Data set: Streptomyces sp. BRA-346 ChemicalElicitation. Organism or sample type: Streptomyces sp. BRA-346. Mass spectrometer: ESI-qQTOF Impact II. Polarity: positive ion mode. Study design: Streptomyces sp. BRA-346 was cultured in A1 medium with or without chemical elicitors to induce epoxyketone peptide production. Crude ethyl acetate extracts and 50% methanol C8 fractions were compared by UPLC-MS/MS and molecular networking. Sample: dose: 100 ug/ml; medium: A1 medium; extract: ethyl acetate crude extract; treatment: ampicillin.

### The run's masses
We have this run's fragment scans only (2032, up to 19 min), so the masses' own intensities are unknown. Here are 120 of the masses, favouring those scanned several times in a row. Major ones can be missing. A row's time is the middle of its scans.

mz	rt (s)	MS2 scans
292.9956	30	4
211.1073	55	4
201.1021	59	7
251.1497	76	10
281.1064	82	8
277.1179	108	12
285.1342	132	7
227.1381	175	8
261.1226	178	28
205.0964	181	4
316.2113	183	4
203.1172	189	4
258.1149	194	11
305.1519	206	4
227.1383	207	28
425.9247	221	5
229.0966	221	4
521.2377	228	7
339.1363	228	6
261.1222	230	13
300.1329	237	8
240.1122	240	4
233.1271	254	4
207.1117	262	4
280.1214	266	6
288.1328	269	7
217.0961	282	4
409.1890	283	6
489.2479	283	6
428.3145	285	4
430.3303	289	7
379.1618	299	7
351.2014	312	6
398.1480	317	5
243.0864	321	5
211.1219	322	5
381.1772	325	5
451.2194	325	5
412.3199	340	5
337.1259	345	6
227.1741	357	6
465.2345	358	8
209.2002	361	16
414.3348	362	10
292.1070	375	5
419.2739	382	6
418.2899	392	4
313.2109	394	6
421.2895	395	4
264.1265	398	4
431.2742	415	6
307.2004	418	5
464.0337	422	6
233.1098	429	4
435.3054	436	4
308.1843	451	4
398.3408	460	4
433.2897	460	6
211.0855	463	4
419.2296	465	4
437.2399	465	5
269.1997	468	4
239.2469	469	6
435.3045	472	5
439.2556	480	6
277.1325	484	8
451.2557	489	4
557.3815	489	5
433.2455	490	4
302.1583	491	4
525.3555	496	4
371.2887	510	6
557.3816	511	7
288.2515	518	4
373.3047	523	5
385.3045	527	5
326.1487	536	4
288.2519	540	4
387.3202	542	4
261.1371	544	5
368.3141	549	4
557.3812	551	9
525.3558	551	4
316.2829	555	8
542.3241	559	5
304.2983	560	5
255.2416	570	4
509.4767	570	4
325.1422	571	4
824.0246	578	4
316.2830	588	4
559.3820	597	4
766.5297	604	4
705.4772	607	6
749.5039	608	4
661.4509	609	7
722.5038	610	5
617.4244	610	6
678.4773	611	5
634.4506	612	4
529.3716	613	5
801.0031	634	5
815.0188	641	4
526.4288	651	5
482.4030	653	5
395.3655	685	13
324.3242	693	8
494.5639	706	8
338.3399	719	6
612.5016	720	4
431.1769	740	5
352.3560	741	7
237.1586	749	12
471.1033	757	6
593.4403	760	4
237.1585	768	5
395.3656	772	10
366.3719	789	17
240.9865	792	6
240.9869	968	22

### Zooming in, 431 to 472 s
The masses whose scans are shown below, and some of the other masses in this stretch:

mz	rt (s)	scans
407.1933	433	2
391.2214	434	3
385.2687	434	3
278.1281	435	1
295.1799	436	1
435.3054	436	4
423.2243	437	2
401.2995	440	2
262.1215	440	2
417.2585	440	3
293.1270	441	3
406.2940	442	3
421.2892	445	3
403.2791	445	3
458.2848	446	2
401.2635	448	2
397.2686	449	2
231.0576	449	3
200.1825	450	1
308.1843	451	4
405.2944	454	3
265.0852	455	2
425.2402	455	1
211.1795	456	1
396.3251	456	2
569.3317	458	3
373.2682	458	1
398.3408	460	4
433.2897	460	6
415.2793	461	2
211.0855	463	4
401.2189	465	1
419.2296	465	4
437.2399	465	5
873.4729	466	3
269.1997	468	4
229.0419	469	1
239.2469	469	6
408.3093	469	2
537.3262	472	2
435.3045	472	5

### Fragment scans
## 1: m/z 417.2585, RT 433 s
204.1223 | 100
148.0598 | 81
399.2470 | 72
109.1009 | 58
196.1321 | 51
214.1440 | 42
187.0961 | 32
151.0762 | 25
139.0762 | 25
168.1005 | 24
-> C20H37N2O7+; most likely C20H36N2O7 as [M+H]+. No structure assigned. Confidence 0.95. Class: Carboxylic acids and derivatives.
Peak formulas, by exact mass:
  109.1009 C8H13+
  148.0598 C5H10NO4+
  168.1005 C9H14NO2+
  187.0961 C9H15O4+
  196.1321 C11H18NO2+
  204.1223 C9H18NO4+
  399.2470 C20H35N2O6+ (loss of H2O)

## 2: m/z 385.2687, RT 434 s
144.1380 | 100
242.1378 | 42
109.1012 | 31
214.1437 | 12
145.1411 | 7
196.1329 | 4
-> C20H37N2O5+; most likely C20H36N2O5 as [M+H]+. No structure assigned. Confidence 0.97. Class: Carboxylic acids and derivatives.
Peak formulas, by exact mass:
  109.1012 C8H13+
  144.1380 C8H18NO+
  196.1329 C11H18NO2+
  214.1437 C11H20NO3+
  242.1378 C12H20NO4+

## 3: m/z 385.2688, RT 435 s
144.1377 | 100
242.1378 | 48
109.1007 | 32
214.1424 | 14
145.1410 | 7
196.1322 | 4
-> C20H37N2O5+; most likely C20H36N2O5 as [M+H]+. No structure assigned. Confidence 0.97. Class: Carboxylic acids and derivatives.
Peak formulas, by exact mass:
  109.1007 C8H13+
  144.1377 C8H18NO+
  196.1322 C11H18NO2+
  214.1424 C11H20NO3+
  242.1378 C12H20NO4+

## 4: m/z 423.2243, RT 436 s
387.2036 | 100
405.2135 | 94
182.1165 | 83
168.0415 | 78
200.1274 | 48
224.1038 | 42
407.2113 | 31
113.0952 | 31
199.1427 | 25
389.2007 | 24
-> Elutes with scan 2, and the two masses fit one molecule, C20H36N2O5, as [M+H]+ there and [M+K]+ here. That would make the ion C20H36KN2O5+.
Peak formulas, by exact mass:
  113.0952 C7H13O+
  168.0415 C6H11KNO2+
  182.1165 C10H16NO2+
  199.1427 C10H19N2O2+
  200.1274 C10H18NO3+
  224.1038 C10H19KNO2+
  387.2036 C20H32KN2O3+ (loss of 2 H2O)
  405.2135 C20H34KN2O4+ (loss of H2O)

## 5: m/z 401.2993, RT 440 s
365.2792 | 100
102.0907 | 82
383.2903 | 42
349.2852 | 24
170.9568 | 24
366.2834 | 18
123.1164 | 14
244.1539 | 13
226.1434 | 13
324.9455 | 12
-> C21H41N2O5+; most likely C21H40N2O5 as [M+H]+. No structure assigned. Confidence 0.77.
Peak formulas, by exact mass:
  102.0907 C5H12NO+
  123.1164 C9H15+
  226.1434 C12H20NO3+
  244.1539 C12H22NO4+
  365.2792 C21H37N2O3+ (loss of 2 H2O)
  383.2903 C21H39N2O4+ (loss of H2O)

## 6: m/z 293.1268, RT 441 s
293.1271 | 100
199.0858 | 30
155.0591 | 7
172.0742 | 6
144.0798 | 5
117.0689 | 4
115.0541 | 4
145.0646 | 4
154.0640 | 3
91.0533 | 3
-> C18H17N2O2+; most likely C18H16N2O2 as [M+H]+. No structure assigned. Confidence 0.99. Class: Phenols.
Chance of each structure for C18H16N2O2 [M+H]+:
  4-({5-[(4-hydroxyphenyl)methyl]pyrazin-2-yl}methyl)phenol, Oc1ccc(Cc2cnc(Cc3ccc(O)cc3)cn2)cc1 (0.53)
  Lentzeacin C, Oc1ccc(Cc2cncc(Cc3ccc(O)cc3)n2)cc1 (0.04)
  none of these (0.43)
Peak formulas, by exact mass:
  91.0533 C7H7+
  115.0541 C9H7+
  117.0689 C9H9+
  144.0798 C10H10N+
  145.0646 C10H9O+
  154.0640 C11H8N+
  155.0591 C10H7N2+
  172.0742 C11H10NO+
  199.0858 C12H11N2O+ (loss of C6H6O)
  293.1271 precursor

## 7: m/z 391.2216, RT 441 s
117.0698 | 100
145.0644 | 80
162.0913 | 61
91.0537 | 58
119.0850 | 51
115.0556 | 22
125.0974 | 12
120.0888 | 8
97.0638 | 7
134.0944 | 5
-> Ion formula probably C21H31N2O5+. Confidence 0.56.
Peak formulas, by exact mass:
  91.0537 C7H7+
  97.0638 C6H9O+
  117.0698 C9H9+
  119.0850 C9H11+
  145.0644 C10H9O+
  162.0913 C10H12NO+

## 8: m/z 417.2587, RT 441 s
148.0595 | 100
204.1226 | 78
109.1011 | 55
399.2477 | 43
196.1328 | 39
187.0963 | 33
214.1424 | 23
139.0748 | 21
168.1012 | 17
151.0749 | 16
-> C20H37N2O7+; most likely C20H36N2O7 as [M+H]+. No structure assigned. Confidence 0.95. Class: Carboxylic acids and derivatives.
Peak formulas, by exact mass:
  109.1011 C8H13+
  139.0748 C8H11O2+
  148.0595 C5H10NO4+
  151.0749 C9H11O2+
  168.1012 C9H14NO2+
  187.0963 C9H15O4+
  196.1328 C11H18NO2+
  204.1226 C9H18NO4+
  214.1424 C11H20NO3+
  399.2477 C20H35N2O6+ (loss of H2O)

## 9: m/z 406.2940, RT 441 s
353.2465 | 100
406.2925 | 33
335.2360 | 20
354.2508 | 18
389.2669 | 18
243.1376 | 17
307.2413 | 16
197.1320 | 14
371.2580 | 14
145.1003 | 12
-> Composition C24H40NO4+; not identified further. Confidence 0.99. Class: Steroids and steroid derivatives.
Peak formulas, by exact mass:
  145.1003 C11H13+
  197.1320 C15H17+
  307.2413 C23H31+
  335.2360 C24H31O+
  353.2465 C24H33O2+ (loss of 2 H2O + NH3)
  371.2580 C24H35O3+ (loss of H2O + NH3)
  389.2669 C24H37O4+ (loss of NH3)
  406.2925 precursor

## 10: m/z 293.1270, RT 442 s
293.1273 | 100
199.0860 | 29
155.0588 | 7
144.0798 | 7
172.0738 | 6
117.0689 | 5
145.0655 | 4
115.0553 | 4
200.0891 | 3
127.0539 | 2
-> C18H17N2O2+; most likely C18H16N2O2 as [M+H]+. No structure assigned. Confidence 1.00. Class: Phenols.
Chance of each structure for C18H16N2O2 [M+H]+:
  4-({5-[(4-hydroxyphenyl)methyl]pyrazin-2-yl}methyl)phenol, Oc1ccc(Cc2cnc(Cc3ccc(O)cc3)cn2)cc1 (0.53)
  Lentzeacin C, Oc1ccc(Cc2cncc(Cc3ccc(O)cc3)n2)cc1 (0.04)
  none of these (0.43)
Peak formulas, by exact mass:
  117.0689 C9H9+
  127.0539 C10H7+
  144.0798 C10H10N+
  155.0588 C10H7N2+
  172.0738 C11H10NO+
  199.0860 C12H11N2O+ (loss of C6H6O)
  293.1273 precursor

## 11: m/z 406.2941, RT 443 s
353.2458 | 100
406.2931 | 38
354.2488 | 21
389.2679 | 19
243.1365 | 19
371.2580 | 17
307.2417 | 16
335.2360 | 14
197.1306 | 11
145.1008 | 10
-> Composition C24H40NO4+; not identified further. Confidence 0.99. Class: Steroids and steroid derivatives.
Peak formulas, by exact mass:
  145.1008 C11H13+
  197.1306 C15H17+
  307.2417 C23H31+
  335.2360 C24H31O+
  353.2458 C24H33O2+ (loss of 2 H2O + NH3)
  371.2580 C24H35O3+ (loss of H2O + NH3)
  389.2679 C24H37O4+ (loss of NH3)
  406.2931 precursor

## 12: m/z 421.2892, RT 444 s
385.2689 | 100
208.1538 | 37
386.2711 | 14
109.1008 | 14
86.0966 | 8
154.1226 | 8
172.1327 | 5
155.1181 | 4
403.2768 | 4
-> C20H41N2O7+; most likely C20H40N2O7 as [M+H]+. No structure assigned. Confidence 0.91. Class: Carboxylic acids and derivatives.
Peak formulas, by exact mass:
  86.0966 C5H12N+
  109.1008 C8H13+
  154.1226 C9H16NO+
  155.1181 C8H15N2O+
  172.1327 C9H18NO2+
  208.1538 C9H22NO4+
  385.2689 C20H37N2O5+ (loss of 2 H2O)
  403.2768 C20H39N2O6+ (loss of H2O)

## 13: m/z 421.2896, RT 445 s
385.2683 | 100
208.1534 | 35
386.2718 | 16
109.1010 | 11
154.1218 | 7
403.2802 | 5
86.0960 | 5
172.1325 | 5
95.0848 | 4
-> C20H41N2O7+; most likely C20H40N2O7 as [M+H]+. No structure assigned. Confidence 0.91. Class: Carboxylic acids and derivatives.
Peak formulas, by exact mass:
  86.0960 C5H12N+
  95.0848 C7H11+
  109.1010 C8H13+
  154.1218 C9H16NO+
  172.1325 C9H18NO2+
  208.1534 C9H22NO4+
  385.2683 C20H37N2O5+ (loss of 2 H2O)
  403.2802 C20H39N2O6+ (loss of H2O)

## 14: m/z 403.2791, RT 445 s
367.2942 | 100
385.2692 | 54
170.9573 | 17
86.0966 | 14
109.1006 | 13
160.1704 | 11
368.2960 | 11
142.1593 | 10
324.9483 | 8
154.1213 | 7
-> Composition C20H39N2O6+; not identified further. A better scan would help confirm this. Some main peaks are unassigned, so the spectrum may be mixed.

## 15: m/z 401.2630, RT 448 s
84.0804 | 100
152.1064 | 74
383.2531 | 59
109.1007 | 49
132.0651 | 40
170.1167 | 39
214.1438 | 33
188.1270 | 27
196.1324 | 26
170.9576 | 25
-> C20H37N2O6+; most likely C20H36N2O6 as [M+H]+. No structure assigned. Confidence 0.95. Class: Carboxylic acids and derivatives.
Chance of each structure for C20H36N2O6 [M+H]+:
  C=C(C)CC(NC(=O)C(CO)NC(=O)CCCCC(C)C)C(O)C1(CO)CO1 (in silico) (0.19)
  none of these (0.81)
Peak formulas, by exact mass:
  84.0804 C5H10N+
  109.1007 C8H13+
  132.0651 C5H10NO3+
  152.1064 C9H14NO+
  170.1167 C9H16NO2+
  188.1270 C9H18NO3+
  196.1324 C11H18NO2+
  383.2531 C20H35N2O5+ (loss of H2O)

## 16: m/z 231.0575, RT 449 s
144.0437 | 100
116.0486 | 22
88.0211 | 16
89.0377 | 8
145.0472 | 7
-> [M+H]+ of C12H10N2OS; best candidate, uncertain: 3-(4,5-dihydro-1,3-thiazole-2-carbonyl)-1H-indole, O=C(C1=NCCS1)c1c[nH]c2ccccc12. Confidence 0.56. Class: Indoles and derivatives.
Chance of each structure for C12H10N2OS [M+H]+:
  3-(4,5-dihydro-1,3-thiazole-2-carbonyl)-1H-indole, O=C(C1=NCCS1)c1c[nH]c2ccccc12 (0.56)
  none of these (0.44)
Peak formulas, by exact mass:
  88.0211 C3H6NS+
  89.0377 C7H5+
  116.0486 C8H6N+
  144.0437 C9H6NO+ (loss of C3H5NS)

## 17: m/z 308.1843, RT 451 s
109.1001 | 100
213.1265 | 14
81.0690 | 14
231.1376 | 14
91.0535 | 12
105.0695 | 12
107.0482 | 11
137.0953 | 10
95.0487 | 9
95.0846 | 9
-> Composition C17H26NO4+; not identified further. Confidence 1.00.
Peak formulas, by exact mass:
  81.0690 C6H9+
  91.0535 C7H7+
  95.0487 C6H7O+
  95.0846 C7H11+
  105.0695 C8H9+
  107.0482 C7H7O+
  109.1001 C8H13+
  137.0953 C9H13O+
  213.1265 C15H17O+
  231.1376 C15H19O2+ (loss of C2H7NO2)

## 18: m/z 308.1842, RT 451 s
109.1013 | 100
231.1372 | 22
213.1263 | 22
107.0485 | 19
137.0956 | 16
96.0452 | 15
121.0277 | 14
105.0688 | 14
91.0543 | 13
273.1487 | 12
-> Composition C17H26NO4+; not identified further. Confidence 1.00.
Peak formulas, by exact mass:
  91.0543 C7H7+
  105.0688 C8H9+
  107.0485 C7H7O+
  109.1013 C8H13+
  121.0277 C7H5O2+
  137.0956 C9H13O+
  213.1263 C15H17O+
  231.1372 C15H19O2+ (loss of C2H7NO2)

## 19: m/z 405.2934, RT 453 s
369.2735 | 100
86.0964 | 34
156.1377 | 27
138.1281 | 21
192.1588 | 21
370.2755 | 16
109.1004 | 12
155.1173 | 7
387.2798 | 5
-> [M+H]+ of C20H40N2O6; a weak lead is CC(C)CCCCC(=O)NC(CO)C(=O)NC(CC(C)C)C(O)C(C)(O)CO or something close to it. Confidence 0.50. Class: Carboxylic acids and derivatives.
Chance of each structure for C20H40N2O6 [M+H]+:
  CC(C)CCCCC(=O)NC(CO)C(=O)NC(CC(C)C)C(O)C(C)(O)CO (0.40)
  none of these (0.60)
Peak formulas, by exact mass:
  86.0964 C5H12N+
  109.1004 C8H13+
  155.1173 C8H15N2O+
  156.1377 C9H18NO+
  192.1588 C9H22NO3+
  369.2735 C20H37N2O4+ (loss of 2 H2O)

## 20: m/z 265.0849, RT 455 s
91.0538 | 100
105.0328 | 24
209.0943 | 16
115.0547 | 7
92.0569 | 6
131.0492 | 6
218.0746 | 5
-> Ion formula probably C17H13O3+. Confidence 0.81.
Peak formulas, by exact mass:
  91.0538 C7H7+
  105.0328 C7H5O+
  131.0492 C9H7O+
  209.0943 C15H13O+ (loss of C2O2)

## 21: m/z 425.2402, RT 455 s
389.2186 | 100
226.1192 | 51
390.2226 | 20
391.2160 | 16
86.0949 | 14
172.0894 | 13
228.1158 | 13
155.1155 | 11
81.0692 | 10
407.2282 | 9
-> Losses from the precursor: 2 H2O to 389.2186. By mass alone: 81.0692 C6H9+. No confident formula. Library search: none.

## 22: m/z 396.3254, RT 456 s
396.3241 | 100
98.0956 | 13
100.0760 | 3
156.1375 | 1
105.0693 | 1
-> Composition C27H42NO+; not identified further. Confidence 0.94.
Chance of each structure for C27H41NO [M+H]+:
  CC1CCC(C(C)C2(C)CCC3C2=CCC2C3CC=C3C=C(O)CCC32C)NC1 (0.09)
  CC1CCC2C(C)C3CCC4C(=C3CN2C1)CC1C4CC=C2CC(O)CCC21C (in silico) (0.05)
  none of these (0.86)
Peak formulas, by exact mass:
  98.0956 C6H12N+
  100.0760 C5H10NO+
  105.0693 C8H9+
  156.1375 C9H18NO+
  396.3241 precursor

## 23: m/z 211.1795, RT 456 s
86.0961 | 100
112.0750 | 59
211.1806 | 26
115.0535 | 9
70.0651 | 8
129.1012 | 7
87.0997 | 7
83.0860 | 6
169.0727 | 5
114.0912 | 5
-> [M+H]+ of C12H22N2O, probably N-cyclohexylpiperidine-1-carboxamide, O=C(NC1CCCCC1)N1CCCCC1. Confidence 0.71.
Chance of each structure for C12H22N2O [M+H]+:
  N-cyclohexylpiperidine-1-carboxamide, O=C(NC1CCCCC1)N1CCCCC1 (0.71)
  none of these (0.29)
Peak formulas, by exact mass:
  70.0651 C4H8N+
  83.0860 C6H11+ from *C1CCCCC1
  86.0961 C5H12N+ from *N1CCCCC1
  112.0750 C6H10NO+ from *C(=O)N1CCCCC1
  114.0912 C6H12NO+ from *C(=O)N1CCCCC1
  115.0535 C9H7+
  129.1012 C6H13N2O+ from *NC(=O)N1CCCCC1
  211.1806 precursor

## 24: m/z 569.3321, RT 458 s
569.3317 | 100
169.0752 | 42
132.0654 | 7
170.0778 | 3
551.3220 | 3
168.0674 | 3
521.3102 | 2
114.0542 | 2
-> By mass alone: 132.0654 C5H10NO3+. Ranked ion formulas (unconfirmed): C34H46N2NaO4+ 0.19. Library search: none.

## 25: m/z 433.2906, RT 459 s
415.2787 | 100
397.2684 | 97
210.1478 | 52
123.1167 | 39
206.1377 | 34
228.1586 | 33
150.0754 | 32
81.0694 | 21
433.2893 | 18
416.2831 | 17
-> Composition C21H41N2O7+; not identified further. Confidence 0.92.
Peak formulas, by exact mass:
  81.0694 C6H9+
  123.1167 C9H15+
  150.0754 C5H12NO4+
  206.1377 C9H20NO4+
  210.1478 C12H20NO2+
  228.1586 C12H22NO3+
  397.2684 C21H37N2O5+ (loss of 2 H2O)
  415.2787 C21H39N2O6+ (loss of H2O)
  433.2893 precursor

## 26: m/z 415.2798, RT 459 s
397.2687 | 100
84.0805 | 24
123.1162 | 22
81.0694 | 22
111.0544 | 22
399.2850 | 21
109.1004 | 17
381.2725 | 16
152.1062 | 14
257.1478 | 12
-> C21H39N2O6+; most likely C21H38N2O6 as [M+H]+. No structure assigned. Confidence 0.82.
Chance of each structure for C21H38N2O6 [M+H]+:
  Epopromycin B, CC(C)CCCCCC(=O)NC(CO)C(=O)NC(CC(C)C)C(=O)C1(CO)CO1 (0.31)
  none of these (0.69)
Peak formulas, by exact mass:
  81.0694 C6H9+
  84.0805 C5H10N+
  109.1004 C8H13+
  111.0544 C5H7N2O+
  123.1162 C9H15+
  152.1062 C9H14NO+
  257.1478 C12H21N2O4+
  397.2687 C21H37N2O5+ (loss of H2O)

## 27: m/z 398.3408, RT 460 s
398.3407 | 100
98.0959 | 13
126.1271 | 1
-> [M+H]+ of C27H43NO; best candidate, uncertain: Solanidine, CC1CCC2C(C)C3C(CC4C5CC=C6CC(O)CCC6(C)C5CCC43C)N2C1. Confidence 0.56. Class: Steroids and steroid derivatives.
Chance of each structure for C27H43NO [M+H]+:
  Solanidine, CC1CCC2C(C)C3C(CC4C5CC=C6CC(O)CCC6(C)C5CCC43C)N2C1 (0.56)
  CC1=C2CC3C(CC=C4CC(O)CCC43C)C2CCC1C(C)C1CCC(C)CN1 (0.05)
  none of these (0.39)
Peak formulas, by exact mass:
  98.0959 C6H12N+
  126.1271 C8H16N+
  398.3407 precursor

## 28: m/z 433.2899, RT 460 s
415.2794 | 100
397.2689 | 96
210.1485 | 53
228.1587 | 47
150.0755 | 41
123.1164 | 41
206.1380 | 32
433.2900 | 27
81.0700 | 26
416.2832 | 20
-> Composition C21H41N2O7+; not identified further. Confidence 0.92.
Peak formulas, by exact mass:
  81.0700 C6H9+
  123.1164 C9H15+
  150.0755 C5H12NO4+
  206.1380 C9H20NO4+
  210.1485 C12H20NO2+
  228.1587 C12H22NO3+
  397.2689 C21H37N2O5+ (loss of 2 H2O)
  415.2794 C21H39N2O6+ (loss of H2O)
  433.2900 precursor

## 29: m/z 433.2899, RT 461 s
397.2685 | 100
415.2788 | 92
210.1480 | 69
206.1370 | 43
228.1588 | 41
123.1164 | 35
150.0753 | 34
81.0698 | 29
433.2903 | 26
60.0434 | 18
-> Composition C21H41N2O7+; not identified further. Confidence 0.92.
Peak formulas, by exact mass:
  60.0434 C2H6NO+
  81.0698 C6H9+
  123.1164 C9H15+
  150.0753 C5H12NO4+
  206.1370 C9H20NO4+
  210.1480 C12H20NO2+
  228.1588 C12H22NO3+
  397.2685 C21H37N2O5+ (loss of 2 H2O)
  415.2788 C21H39N2O6+ (loss of H2O)
  433.2903 precursor

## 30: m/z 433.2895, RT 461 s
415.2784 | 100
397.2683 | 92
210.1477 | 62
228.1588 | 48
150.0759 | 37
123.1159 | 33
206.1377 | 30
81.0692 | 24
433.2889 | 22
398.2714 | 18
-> Composition C21H41N2O7+; not identified further. Confidence 0.92.
Peak formulas, by exact mass:
  81.0692 C6H9+
  123.1159 C9H15+
  150.0759 C5H12NO4+
  206.1377 C9H20NO4+
  210.1477 C12H20NO2+
  228.1588 C12H22NO3+
  397.2683 C21H37N2O5+ (loss of 2 H2O)
  415.2784 C21H39N2O6+ (loss of H2O)
  433.2889 precursor

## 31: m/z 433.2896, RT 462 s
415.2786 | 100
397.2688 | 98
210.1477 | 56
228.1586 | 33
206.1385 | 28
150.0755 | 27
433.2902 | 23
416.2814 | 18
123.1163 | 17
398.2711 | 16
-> Composition C21H41N2O7+; not identified further. Confidence 0.92.
Peak formulas, by exact mass:
  123.1163 C9H15+
  150.0755 C5H12NO4+
  206.1385 C9H20NO4+
  210.1477 C12H20NO2+
  228.1586 C12H22NO3+
  397.2688 C21H37N2O5+ (loss of 2 H2O)
  415.2786 C21H39N2O6+ (loss of H2O)
  433.2902 precursor

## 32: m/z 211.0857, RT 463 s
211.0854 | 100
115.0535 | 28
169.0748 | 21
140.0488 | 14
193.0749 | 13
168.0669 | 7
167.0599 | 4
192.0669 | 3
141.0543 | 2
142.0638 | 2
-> [M+H]+ of C13H10N2O; a weak lead is 1-acetyl beta carboline, CC(=O)c1nccc2c1[nH]c1ccccc12 or something close to it. Confidence 0.58.
Chance of each structure for C13H10N2O [M+H]+:
  1-acetyl beta carboline, CC(=O)c1nccc2c1[nH]c1ccccc12 (0.48)
  1-(1H-perimidin-2-yl)ethanone, CC(=O)C1=Nc2cccc3cccc(c23)N1 (0.06)
  1-(9H-pyrido[3,4-b]indol-4-yl)ethanone, CC(=O)c1cncc2[nH]c3ccccc3c12 (0.03)
  none of these (0.43)
Peak formulas, by exact mass:
  115.0535 C9H7+ (loss of C4H4N2O)
  140.0488 C10H6N+ (loss of C3H5NO)
  142.0638 C10H8N+ (loss of C3H3NO)
  167.0599 C11H7N2+ (loss of C2H4O)
  168.0669 C11H8N2+•
  169.0748 C11H9N2+ (loss of C2H2O)
  193.0749 C13H9N2+ (loss of H2O)
  211.0854 precursor

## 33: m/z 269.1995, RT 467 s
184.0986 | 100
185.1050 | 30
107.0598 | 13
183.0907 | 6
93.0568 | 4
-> Best structure, with high confidence: 6PPD, CC(C)CC(C)Nc1ccc(Nc2ccccc2)cc1 (C18H24N2, [M+H]+). Confidence 0.96. Class: Organonitrogen compounds.
Chance of each structure for C18H24N2 [M+H]+:
  6PPD, CC(C)CC(C)Nc1ccc(Nc2ccccc2)cc1 (0.96)
  none of these (0.04)
Peak formulas, by exact mass:
  107.0598 C6H7N2+
  183.0907 C12H11N2+ (loss of C6H14)
  184.0986 C12H12N2+•

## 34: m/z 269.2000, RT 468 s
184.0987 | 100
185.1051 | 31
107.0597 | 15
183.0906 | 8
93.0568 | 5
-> Best structure, with high confidence: 6PPD, CC(C)CC(C)Nc1ccc(Nc2ccccc2)cc1 (C18H24N2, [M+H]+). Confidence 0.96. Class: Organonitrogen compounds.
Chance of each structure for C18H24N2 [M+H]+:
  6PPD, CC(C)CC(C)Nc1ccc(Nc2ccccc2)cc1 (0.96)
  none of these (0.04)
Peak formulas, by exact mass:
  107.0597 C6H7N2+
  183.0906 C12H11N2+ (loss of C6H14)
  184.0987 C12H12N2+•

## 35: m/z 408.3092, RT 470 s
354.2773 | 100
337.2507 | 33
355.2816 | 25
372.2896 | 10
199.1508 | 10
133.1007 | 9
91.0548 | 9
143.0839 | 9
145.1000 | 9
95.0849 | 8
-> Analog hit: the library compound | CC(C)CNC(=O)CCC(C)C1CCC2C3C(O)CC4CC(O)CCC4(C)C3CC(O)C12C | [M+H]+ | delta -56.0626 | -C4H8. So [M+H]+ of C24H41NO4. The link is tentative.
Peak formulas, by exact mass:
  95.0849 C7H11+
  133.1007 C10H13+
  143.0839 C11H11+
  145.1000 C11H13+
  337.2507 C24H33O+
  354.2773 C24H36NO+ (loss of 3 H2O)
  372.2896 C24H38NO2+ (loss of 2 H2O)

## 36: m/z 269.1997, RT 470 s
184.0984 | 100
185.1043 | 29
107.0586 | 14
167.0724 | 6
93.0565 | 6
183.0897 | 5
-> Best structure, with high confidence: 6PPD, CC(C)CC(C)Nc1ccc(Nc2ccccc2)cc1 (C18H24N2, [M+H]+). Confidence 0.95. Class: Organonitrogen compounds.
Chance of each structure for C18H24N2 [M+H]+:
  6PPD, CC(C)CC(C)Nc1ccc(Nc2ccccc2)cc1 (0.95)
  none of these (0.05)
Peak formulas, by exact mass:
  184.0984 C12H12N2+•

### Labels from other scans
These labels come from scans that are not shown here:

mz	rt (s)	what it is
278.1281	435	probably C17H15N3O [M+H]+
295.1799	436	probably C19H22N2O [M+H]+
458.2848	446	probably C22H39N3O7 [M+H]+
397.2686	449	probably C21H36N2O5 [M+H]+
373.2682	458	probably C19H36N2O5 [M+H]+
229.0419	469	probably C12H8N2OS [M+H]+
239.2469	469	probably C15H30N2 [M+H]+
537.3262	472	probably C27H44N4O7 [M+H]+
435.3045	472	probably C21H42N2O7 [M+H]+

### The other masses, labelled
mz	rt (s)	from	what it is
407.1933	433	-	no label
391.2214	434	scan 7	tentatively C21H31N2O5+
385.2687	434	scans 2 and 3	probably C20H36N2O5 [M+H]+
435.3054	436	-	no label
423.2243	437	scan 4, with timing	probably [M+K]+ of the molecule that gives 385.2687 (C20H36N2O5)
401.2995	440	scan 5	probably C21H40N2O5 [M+H]+
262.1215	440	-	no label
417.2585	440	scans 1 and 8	probably C20H36N2O7 [M+H]+
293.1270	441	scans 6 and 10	probably C18H16N2O2 [M+H]+
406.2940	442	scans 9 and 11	C24H40NO4+
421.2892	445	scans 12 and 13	probably C20H40N2O7 [M+H]+
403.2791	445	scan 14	probably C20H39N2O6+ (the spectrum may be mixed)
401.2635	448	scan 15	probably C20H36N2O6 [M+H]+
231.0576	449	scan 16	tentatively 3-(4,5-dihydro-1,3-thiazole-2-carbonyl)-1H-indole, C12H10N2OS [M+H]+
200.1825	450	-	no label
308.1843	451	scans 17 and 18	C17H26NO4+
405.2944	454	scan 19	tentatively CC(C)CCCCC(=O)NC(CO)C(=O)NC(CC(C)C)C(O)C(C)(O)CO or an isomer, C20H40N2O6 [M+H]+
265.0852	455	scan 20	tentatively C17H13O3+
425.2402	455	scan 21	no label
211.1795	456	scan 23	likely N-cyclohexylpiperidine-1-carboxamide, C12H22N2O [M+H]+, usually a lab contaminant
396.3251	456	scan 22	C27H42NO+
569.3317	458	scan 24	no label
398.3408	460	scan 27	tentatively Solanidine, C27H43NO [M+H]+
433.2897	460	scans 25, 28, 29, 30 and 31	C21H41N2O7+
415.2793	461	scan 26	probably C21H38N2O6 [M+H]+
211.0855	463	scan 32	tentatively 1-acetyl beta carboline or an isomer, C13H10N2O [M+H]+
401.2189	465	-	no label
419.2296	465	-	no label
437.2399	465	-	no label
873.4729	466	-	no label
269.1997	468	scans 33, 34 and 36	6PPD, C18H24N2 [M+H]+, usually a lab contaminant
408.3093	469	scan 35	probably C24H41NO4 [M+H]+

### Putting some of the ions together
- At 434 s, 2 masses probably come from one molecule, C20H36N2O5: 385.2687 [M+H]+ and 423.2243 [M+K]+.